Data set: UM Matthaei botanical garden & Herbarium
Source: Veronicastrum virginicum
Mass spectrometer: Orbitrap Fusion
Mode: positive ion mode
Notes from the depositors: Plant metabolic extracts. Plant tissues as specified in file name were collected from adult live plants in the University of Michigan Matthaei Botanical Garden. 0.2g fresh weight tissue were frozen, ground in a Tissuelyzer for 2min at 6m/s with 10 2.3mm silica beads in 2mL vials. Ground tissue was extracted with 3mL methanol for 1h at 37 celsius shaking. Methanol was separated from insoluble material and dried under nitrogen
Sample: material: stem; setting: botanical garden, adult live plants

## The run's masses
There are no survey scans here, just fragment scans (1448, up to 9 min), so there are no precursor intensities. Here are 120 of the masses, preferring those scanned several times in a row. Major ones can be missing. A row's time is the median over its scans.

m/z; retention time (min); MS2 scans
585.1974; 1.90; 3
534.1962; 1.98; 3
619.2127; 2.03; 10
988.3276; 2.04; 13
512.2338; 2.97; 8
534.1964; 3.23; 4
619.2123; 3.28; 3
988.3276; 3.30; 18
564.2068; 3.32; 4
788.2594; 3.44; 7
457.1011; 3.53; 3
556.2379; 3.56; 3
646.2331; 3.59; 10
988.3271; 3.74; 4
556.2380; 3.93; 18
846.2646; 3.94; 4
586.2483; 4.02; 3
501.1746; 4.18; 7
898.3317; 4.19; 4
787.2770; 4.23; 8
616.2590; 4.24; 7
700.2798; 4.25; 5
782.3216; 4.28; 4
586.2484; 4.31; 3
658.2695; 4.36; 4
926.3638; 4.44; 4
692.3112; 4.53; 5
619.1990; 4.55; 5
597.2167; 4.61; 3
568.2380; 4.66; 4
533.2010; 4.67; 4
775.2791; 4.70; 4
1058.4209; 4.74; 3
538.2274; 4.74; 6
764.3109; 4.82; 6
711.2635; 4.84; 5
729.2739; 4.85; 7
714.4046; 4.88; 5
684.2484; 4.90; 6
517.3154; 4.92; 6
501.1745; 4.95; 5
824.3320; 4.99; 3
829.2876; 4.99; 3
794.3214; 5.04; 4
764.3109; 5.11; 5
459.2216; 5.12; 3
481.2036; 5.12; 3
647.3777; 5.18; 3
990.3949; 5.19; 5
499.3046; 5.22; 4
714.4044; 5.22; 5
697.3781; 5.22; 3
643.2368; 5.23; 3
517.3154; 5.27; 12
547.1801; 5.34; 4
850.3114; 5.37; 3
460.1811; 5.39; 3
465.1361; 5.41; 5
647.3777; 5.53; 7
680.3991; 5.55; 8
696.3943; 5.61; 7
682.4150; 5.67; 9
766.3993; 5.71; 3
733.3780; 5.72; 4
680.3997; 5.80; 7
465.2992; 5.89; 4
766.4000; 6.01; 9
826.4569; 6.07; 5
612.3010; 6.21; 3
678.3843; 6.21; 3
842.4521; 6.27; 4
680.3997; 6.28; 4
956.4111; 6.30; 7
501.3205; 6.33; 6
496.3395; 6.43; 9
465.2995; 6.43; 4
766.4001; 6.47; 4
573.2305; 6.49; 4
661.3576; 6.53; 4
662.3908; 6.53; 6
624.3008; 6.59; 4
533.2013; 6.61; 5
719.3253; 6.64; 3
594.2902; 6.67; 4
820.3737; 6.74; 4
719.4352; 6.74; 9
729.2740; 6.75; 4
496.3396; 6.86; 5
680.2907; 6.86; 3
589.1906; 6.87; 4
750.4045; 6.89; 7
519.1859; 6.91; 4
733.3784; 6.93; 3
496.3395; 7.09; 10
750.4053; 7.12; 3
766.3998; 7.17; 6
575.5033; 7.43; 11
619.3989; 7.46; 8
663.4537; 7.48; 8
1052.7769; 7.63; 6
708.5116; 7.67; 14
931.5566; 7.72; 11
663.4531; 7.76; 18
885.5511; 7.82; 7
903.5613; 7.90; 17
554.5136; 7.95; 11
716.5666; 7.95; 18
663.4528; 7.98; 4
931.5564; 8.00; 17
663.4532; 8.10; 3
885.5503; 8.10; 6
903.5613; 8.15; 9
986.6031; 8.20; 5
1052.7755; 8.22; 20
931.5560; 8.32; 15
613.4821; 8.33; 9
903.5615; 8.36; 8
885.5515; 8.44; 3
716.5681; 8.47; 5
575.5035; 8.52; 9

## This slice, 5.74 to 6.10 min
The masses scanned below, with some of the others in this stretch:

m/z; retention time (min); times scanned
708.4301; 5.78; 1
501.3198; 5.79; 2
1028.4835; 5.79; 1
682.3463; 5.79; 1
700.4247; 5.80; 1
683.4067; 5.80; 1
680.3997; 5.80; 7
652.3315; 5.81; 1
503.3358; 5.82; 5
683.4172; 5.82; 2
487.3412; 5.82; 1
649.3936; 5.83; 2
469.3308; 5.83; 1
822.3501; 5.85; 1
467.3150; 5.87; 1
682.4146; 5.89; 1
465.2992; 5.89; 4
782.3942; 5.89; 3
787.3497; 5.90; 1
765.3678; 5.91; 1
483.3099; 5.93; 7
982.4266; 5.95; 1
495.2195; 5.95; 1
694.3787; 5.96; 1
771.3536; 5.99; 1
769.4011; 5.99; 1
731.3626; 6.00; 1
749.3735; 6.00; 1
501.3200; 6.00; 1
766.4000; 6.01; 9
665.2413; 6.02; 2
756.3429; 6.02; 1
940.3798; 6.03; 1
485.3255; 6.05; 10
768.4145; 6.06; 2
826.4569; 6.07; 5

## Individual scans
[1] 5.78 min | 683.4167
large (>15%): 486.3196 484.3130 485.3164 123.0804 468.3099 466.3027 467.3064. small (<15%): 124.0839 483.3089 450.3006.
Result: Tentative composition C36H60NO11+. What was isolated is the M+1 isotope of that ion.

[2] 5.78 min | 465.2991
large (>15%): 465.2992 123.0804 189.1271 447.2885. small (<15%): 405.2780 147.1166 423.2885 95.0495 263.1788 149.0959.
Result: Composition C30H41O4+; not identified further.
Peak assignments:
  95.0495: C6H7O+
  123.0804: C8H11O+
  147.1166: C11H15+
  149.0959: C10H13O+
  189.1271: C13H17O+
  263.1788: C20H23+
  405.2780: C28H37O2+
  423.2885: C28H39O3+
  447.2885: C30H39O3+
  465.2992: C30H41O4+ (precursor)

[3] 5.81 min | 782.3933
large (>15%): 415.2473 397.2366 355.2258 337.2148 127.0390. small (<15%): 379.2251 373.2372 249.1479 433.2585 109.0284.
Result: Formula: undetermined. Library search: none.

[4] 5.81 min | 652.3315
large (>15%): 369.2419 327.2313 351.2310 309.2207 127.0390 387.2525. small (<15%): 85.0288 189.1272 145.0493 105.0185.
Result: By mass alone: 105.0185 C3H5O4+, 85.0288 C4H5O2+. Ranked ion formulas (unconfirmed): C33H50NO12+ 0.41. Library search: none.

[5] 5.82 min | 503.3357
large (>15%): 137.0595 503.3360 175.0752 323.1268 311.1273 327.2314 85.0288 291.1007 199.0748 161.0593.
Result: Tentative composition C30H47O6+.
Peak assignments:
  85.0288: C4H5O2+
  137.0595: C8H9O2+
  161.0593: C10H9O2+
  175.0752: C11H11O2+
  199.0748: C13H11O2+
  327.2314: C22H31O2+
  503.3360: C30H47O6+ (precursor)

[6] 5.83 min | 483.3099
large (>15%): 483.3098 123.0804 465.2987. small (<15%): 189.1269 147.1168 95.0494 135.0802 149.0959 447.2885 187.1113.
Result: Composition C30H43O5+; not identified further.
Peak assignments:
  95.0494: C6H7O+
  123.0804: C8H11O+
  135.0802: C9H11O+
  147.1168: C11H15+
  149.0959: C10H13O+
  187.1113: C13H15O+
  189.1269: C13H17O+
  447.2885: C30H39O3+
  465.2987: C30H41O4+
  483.3098: C30H43O5+ (precursor)

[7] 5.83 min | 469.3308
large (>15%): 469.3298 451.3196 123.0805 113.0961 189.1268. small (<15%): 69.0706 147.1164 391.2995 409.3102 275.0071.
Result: Composition C30H45O4+; not identified further.
Peak assignments:
  69.0706: C5H9+
  113.0961: C7H13O+
  123.0805: C8H11O+
  147.1164: C11H15+
  189.1268: C13H17O+
  391.2995: C28H39O+
  409.3102: C28H41O2+
  451.3196: C30H43O3+
  469.3298: C30H45O4+ (precursor)
Candidates for C30H46O5 [M+H-H2O]+, with the chance of each:
  6% CC1(C)CCC(=O)C(C)(C2C(O)CC3(C)C4CC=C5C(CCC(O)C5(C)C)C4(C)C(=O)CC23C)O1
  5% CC(C)(O)CCC(=O)C(C)(O)C1CCC2(C)C3CC=C4C(CCC(=O)C4(C)C)C3(C)C(=O)CC12C (in silico)
  89% not listed

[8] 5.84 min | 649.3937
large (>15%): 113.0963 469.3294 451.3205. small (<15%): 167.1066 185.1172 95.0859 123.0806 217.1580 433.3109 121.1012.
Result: Composition C36H57O10+; not identified further.
Peak assignments:
  95.0859: C7H11+
  113.0963: C7H13O+
  121.1012: C9H13+
  123.0806: C8H11O+
  167.1066: C10H15O2+
  185.1172: C10H17O3+
  217.1580: C15H21O+
  451.3205: C30H43O3+
  469.3294: C30H45O4+

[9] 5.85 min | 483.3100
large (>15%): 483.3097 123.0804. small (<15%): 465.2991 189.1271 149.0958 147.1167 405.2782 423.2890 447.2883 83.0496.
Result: Composition C30H43O5+; not identified further. Class: Steroids and steroid derivatives.
Peak assignments:
  83.0496: C5H7O+
  123.0804: C8H11O+
  147.1167: C11H15+
  149.0958: C10H13O+
  189.1271: C13H17O+
  405.2782: C28H37O2+
  423.2890: C28H39O3+
  447.2883: C30H39O3+
  465.2991: C30H41O4+
  483.3097: C30H43O5+ (precursor)

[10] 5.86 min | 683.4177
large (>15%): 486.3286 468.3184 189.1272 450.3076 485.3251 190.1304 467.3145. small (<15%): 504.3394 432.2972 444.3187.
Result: Composition C36H60NO11+; not identified further. What was isolated is the M+1 isotope of that ion.

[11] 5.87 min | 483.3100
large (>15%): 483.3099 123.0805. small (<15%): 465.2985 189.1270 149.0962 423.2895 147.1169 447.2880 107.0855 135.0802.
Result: Composition C30H43O5+; not identified further.
Peak assignments:
  123.0805: C8H11O+
  147.1169: C11H15+
  149.0962: C10H13O+
  189.1270: C13H17O+
  423.2895: C28H39O3+
  465.2985: C30H41O4+
  483.3099: C30H43O5+ (precursor)

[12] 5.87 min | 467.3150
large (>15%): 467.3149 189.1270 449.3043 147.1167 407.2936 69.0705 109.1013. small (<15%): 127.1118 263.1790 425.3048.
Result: Composition C30H43O4+; not identified further.
Peak assignments:
  69.0705: C5H9+
  109.1013: C8H13+
  127.1118: C8H15O+
  147.1167: C11H15+
  189.1270: C13H17O+
  263.1790: C20H23+
  407.2936: C28H39O2+
  425.3048: C28H41O3+
  449.3043: C30H41O3+
  467.3149: C30H43O4+ (precursor)

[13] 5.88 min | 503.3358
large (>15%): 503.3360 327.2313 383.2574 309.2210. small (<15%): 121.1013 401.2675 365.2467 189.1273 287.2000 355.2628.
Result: Tentative composition C30H47O6+.
Peak assignments:
  121.1013: C9H13+
  189.1273: C13H17O+
  287.2000: C19H27O2+
  309.2210: C22H29O+
  327.2313: C22H31O2+
  355.2628: C24H35O2+
  383.2574: C25H35O3+
  401.2675: C25H37O4+
  503.3360: C30H47O6+ (precursor)

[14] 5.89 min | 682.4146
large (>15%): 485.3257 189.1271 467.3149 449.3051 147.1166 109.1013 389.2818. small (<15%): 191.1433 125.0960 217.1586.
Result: Ion C36H60NO11+, likely [M+NH4]+ of C36H56O11; structure open.
Peak assignments:
  109.1013: C8H13+
  125.0960: C8H13O+
  147.1166: C11H15+
  189.1271: C13H17O+
  191.1433: C13H19O+
  217.1586: C15H21O+
  485.3257: C30H45O5+

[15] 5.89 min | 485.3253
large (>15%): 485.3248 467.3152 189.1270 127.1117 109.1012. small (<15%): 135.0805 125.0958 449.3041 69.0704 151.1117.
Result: Composition C30H45O5+; not identified further.
Peak assignments:
  69.0704: C5H9+
  109.1012: C8H13+
  125.0958: C8H13O+
  127.1117: C8H15O+
  135.0805: C9H11O+
  151.1117: C10H15O+
  189.1270: C13H17O+
  449.3041: C30H41O3+
  467.3152: C30H43O4+
  485.3248: C30H45O5+ (precursor)

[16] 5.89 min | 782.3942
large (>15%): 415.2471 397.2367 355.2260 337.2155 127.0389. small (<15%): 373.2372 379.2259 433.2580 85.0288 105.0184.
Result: By mass alone: 105.0184 C3H5O4+, 85.0288 C4H5O2+. Formula: undetermined. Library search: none.

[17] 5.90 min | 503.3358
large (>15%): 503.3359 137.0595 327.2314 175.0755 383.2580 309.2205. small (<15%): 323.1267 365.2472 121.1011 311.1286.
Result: Tentative composition C30H47O6+.
Peak assignments:
  121.1011: C9H13+
  137.0595: C8H9O2+
  175.0755: C11H11O2+
  309.2205: C22H29O+
  327.2314: C22H31O2+
  383.2580: C25H35O3+
  503.3359: C30H47O6+ (precursor)

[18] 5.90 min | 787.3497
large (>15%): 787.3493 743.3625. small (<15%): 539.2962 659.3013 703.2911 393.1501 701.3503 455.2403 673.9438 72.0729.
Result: Precursor loses CO2 to 743.3625, C3H2O3 to 701.3503. Formula: undetermined. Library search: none.

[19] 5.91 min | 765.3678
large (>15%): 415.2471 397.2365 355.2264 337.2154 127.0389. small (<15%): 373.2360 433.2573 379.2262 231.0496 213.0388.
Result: Tentative composition C39H57O15+.
Peak assignments:
  127.0389: C6H7O3+
  213.0388: C9H9O6+
  231.0496: C9H11O7+
  337.2154: C23H29O2+
  355.2264: C23H31O3+
  373.2360: C23H33O4+
  379.2262: C25H31O3+
  397.2365: C25H33O4+
  415.2471: C25H35O5+
  433.2573: C25H37O6+

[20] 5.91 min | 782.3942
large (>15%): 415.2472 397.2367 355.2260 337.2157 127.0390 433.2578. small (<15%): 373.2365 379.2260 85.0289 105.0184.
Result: By mass alone: 105.0184 C3H5O4+, 85.0289 C4H5O2+. Formula: undetermined. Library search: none.

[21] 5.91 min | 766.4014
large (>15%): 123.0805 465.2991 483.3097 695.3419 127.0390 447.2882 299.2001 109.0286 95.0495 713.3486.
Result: Ion C39H60NO14+, likely [M+NH4]+ of C39H56O14; structure open. Class: Steroids and steroid derivatives.
Peak assignments:
  95.0495: C6H7O+
  109.0286: C6H5O2+
  123.0805: C8H11O+
  127.0390: C6H7O3+
  299.2001: C20H27O2+
  447.2882: C30H39O3+
  465.2991: C30H41O4+
  483.3097: C30H43O5+
  695.3419: C39H51O11+

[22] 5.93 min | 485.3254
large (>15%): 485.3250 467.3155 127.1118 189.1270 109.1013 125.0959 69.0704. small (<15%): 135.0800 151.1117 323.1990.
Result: Composition C30H45O5+; not identified further.
Peak assignments:
  69.0704: C5H9+
  109.1013: C8H13+
  125.0959: C8H13O+
  127.1118: C8H15O+
  135.0800: C9H11O+
  151.1117: C10H15O+
  189.1270: C13H17O+
  467.3155: C30H43O4+
  485.3250: C30H45O5+ (precursor)

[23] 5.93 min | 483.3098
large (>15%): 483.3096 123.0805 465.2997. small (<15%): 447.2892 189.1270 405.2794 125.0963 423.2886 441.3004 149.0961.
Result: Composition C30H43O5+; not identified further.
Peak assignments:
  123.0805: C8H11O+
  125.0963: C8H13O+
  149.0961: C10H13O+
  189.1270: C13H17O+
  405.2794: C28H37O2+
  423.2886: C28H39O3+
  441.3004: C28H41O4+
  447.2892: C30H39O3+
  465.2997: C30H41O4+
  483.3096: C30H43O5+ (precursor)

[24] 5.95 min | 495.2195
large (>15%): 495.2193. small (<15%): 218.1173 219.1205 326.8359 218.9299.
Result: Tentative composition C23H36NaO10+. A better scan would help confirm this.

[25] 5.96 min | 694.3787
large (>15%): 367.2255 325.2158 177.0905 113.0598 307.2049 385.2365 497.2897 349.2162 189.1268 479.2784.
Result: Ion C36H56NO12+, likely [M+NH4]+ of C36H52O12; structure open.
Peak assignments:
  113.0598: C6H9O2+
  177.0905: C11H13O2+
  189.1268: C13H17O+
  307.2049: C22H27O+
  325.2158: C22H29O2+
  349.2162: C24H29O2+
  367.2255: C24H31O3+
  385.2365: C24H33O4+
  497.2897: C30H41O6+

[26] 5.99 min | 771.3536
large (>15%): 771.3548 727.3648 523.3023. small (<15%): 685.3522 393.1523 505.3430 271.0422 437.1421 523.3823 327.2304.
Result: Elutes with scan 21, and together they fit one molecule, C39H56O14, as [M+NH4]+ there and [M+Na]+ here. That would make the ion C39H56NaO14+.
Peak assignments:
  271.0422: C9H12NaO8+
  393.1523: C18H26NaO8+
  437.1421: C19H26NaO10+
  505.3430: C35H46NaO+
  523.3023: C30H44NaO6+
  727.3648: C38H56NaO12+
  771.3548: C39H56NaO14+ (precursor)

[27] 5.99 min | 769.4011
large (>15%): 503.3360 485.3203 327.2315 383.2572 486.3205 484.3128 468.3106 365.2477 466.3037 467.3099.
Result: Ion C39H61O15+, likely [M+H]+ of C39H60O15; structure open.
Peak assignments:
  327.2315: C22H31O2+
  365.2477: C25H33O2+
  383.2572: C25H35O3+
  468.3106: C26H44O7+•
  486.3205: C26H46O8+•
  503.3360: C30H47O6+

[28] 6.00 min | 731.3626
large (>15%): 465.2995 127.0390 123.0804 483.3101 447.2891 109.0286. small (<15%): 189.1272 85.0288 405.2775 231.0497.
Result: Appears at about the same time as scan 21, and the two masses fit one molecule, C39H56O14, as [M+NH4]+ there and [M+H-H2O]+ here. So this ion is probably C39H55O13+.
Peak assignments:
  85.0288: C4H5O2+
  109.0286: C6H5O2+
  123.0804: C8H11O+
  127.0390: C6H7O3+
  189.1272: C13H17O+
  231.0497: C9H11O7+
  405.2775: C28H37O2+
  447.2891: C30H39O3+
  465.2995: C30H41O4+
  483.3101: C30H43O5+

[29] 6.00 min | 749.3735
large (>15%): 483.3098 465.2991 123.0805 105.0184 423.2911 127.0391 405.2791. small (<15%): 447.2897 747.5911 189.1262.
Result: Appears at about the same time as scan 21, and together they fit one molecule, C39H56O14, as [M+NH4]+ there and [M+H]+ here. That would make the ion C39H57O14+.
Peak assignments:
  105.0184: C3H5O4+
  123.0805: C8H11O+
  127.0391: C6H7O3+
  405.2791: C28H37O2+
  423.2911: C28H39O3+
  447.2897: C30H39O3+
  465.2991: C30H41O4+
  483.3098: C30H43O5+

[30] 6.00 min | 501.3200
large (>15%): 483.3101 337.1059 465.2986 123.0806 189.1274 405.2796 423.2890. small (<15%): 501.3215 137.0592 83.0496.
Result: Ion C30H45O6+, likely [M+H]+ of C30H44O6; structure open.
Peak assignments:
  83.0496: C5H7O+
  123.0806: C8H11O+
  137.0592: C8H9O2+
  189.1274: C13H17O+
  405.2796: C28H37O2+
  423.2890: C28H39O3+
  465.2986: C30H41O4+
  483.3101: C30H43O5+
  501.3215: C30H45O6+ (precursor)

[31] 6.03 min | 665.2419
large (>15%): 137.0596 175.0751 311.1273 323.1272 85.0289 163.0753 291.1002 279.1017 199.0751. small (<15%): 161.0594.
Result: Tentatively COc1cc(C2Oc3c(OC)cc(C=CCOC4OC(CO)C(O)C(O)C4O)cc3C2CO)ccc1OC1OC(CO)C(O)C(O)C1O or a related isomer (C32H42O16, [M+H-H2O]+).
Peak assignments:
  85.0289: C4H5O2+
  137.0596: C8H9O2+
  161.0594: C10H9O2+
  163.0753: C10H11O2+
  175.0751: C11H11O2+
  199.0751: C13H11O2+
  279.1017: C18H15O3+
  311.1273: C19H19O4+
  323.1272: C20H19O4+

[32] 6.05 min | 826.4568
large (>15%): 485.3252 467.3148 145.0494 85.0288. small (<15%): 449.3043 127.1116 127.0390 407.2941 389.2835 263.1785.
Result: Ion C42H68NO15+, likely [M+NH4]+ of C42H64O15; structure open.
Peak assignments:
  85.0288: C4H5O2+
  127.0390: C6H7O3+
  127.1116: C8H15O+
  145.0494: C6H9O4+
  263.1785: C20H23+
  389.2835: C28H37O+
  407.2941: C28H39O2+
  449.3043: C30H41O3+
  467.3148: C30H43O4+
  485.3252: C30H45O5+

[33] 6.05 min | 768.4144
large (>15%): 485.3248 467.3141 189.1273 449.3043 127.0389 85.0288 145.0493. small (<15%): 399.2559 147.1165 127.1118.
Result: Ion C39H62NO14+, likely [M+NH4]+ of C39H58O14; structure open.
Peak assignments:
  85.0288: C4H5O2+
  127.0389: C6H7O3+
  127.1118: C8H15O+
  145.0493: C6H9O4+
  147.1165: C11H15+
  189.1273: C13H17O+
  399.2559: C28H33NO+•
  449.3043: C30H41O3+
  467.3141: C30H43O4+
  485.3248: C30H45O5+

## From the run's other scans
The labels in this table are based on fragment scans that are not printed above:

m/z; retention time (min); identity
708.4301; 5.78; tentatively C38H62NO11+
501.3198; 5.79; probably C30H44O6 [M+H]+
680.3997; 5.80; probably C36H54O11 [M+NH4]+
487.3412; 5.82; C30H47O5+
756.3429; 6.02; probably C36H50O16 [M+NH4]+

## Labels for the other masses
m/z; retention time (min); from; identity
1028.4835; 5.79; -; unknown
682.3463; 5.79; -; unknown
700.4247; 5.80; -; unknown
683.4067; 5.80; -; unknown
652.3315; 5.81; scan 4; unknown
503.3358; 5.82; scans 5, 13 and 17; tentatively C30H47O6+
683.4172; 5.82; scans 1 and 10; perhaps an isotope peak of C36H60NO11+
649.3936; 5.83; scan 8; C36H57O10+
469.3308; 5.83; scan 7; C30H45O4+
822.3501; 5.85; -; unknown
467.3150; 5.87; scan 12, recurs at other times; C30H43O4+ (perhaps background, or a peak's tail)
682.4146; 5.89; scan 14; probably C36H56O11 [M+NH4]+
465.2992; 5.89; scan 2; C30H41O4+
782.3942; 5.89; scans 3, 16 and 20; unknown
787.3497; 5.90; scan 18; unknown
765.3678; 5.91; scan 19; tentatively C39H57O15+
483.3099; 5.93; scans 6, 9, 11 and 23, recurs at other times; C30H43O5+ (perhaps background, or a peak's tail)
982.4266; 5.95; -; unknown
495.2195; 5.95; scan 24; tentatively C23H36NaO10+
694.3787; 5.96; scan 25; probably C36H52O12 [M+NH4]+
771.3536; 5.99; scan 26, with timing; probably [M+Na]+ of the molecule that gives 766.4000 (C39H56O14)
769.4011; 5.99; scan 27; probably C39H60O15 [M+H]+
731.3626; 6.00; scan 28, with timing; probably [M+H-H2O]+ of the molecule that gives 766.4000 (C39H56O14)
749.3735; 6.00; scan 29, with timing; probably [M+H]+ of the molecule that gives 766.4000 (C39H56O14)
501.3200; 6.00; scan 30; probably C30H44O6 [M+H]+
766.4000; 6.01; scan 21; probably C39H56O14 [M+NH4]+
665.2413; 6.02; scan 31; tentatively COc1cc(C2Oc3c(OC)cc(C=CCOC4OC(CO)C(O)C(O)C4O)cc3C2CO)ccc1OC1OC(CO)C(O)C(O)C1O or an isomer, C32H42O16 [M+H-H2O]+
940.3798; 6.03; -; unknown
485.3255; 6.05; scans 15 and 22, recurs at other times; C30H45O5+ (perhaps background, or a peak's tail)
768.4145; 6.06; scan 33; probably C39H58O14 [M+NH4]+
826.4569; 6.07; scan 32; probably C42H64O15 [M+NH4]+

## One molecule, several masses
- At 6.01 min, 4 masses probably come from one molecule, C39H56O14: 766.4000 [M+NH4]+, 749.3735 [M+H]+, 771.3536 [M+Na]+ and 731.3626 [M+H-H2O]+.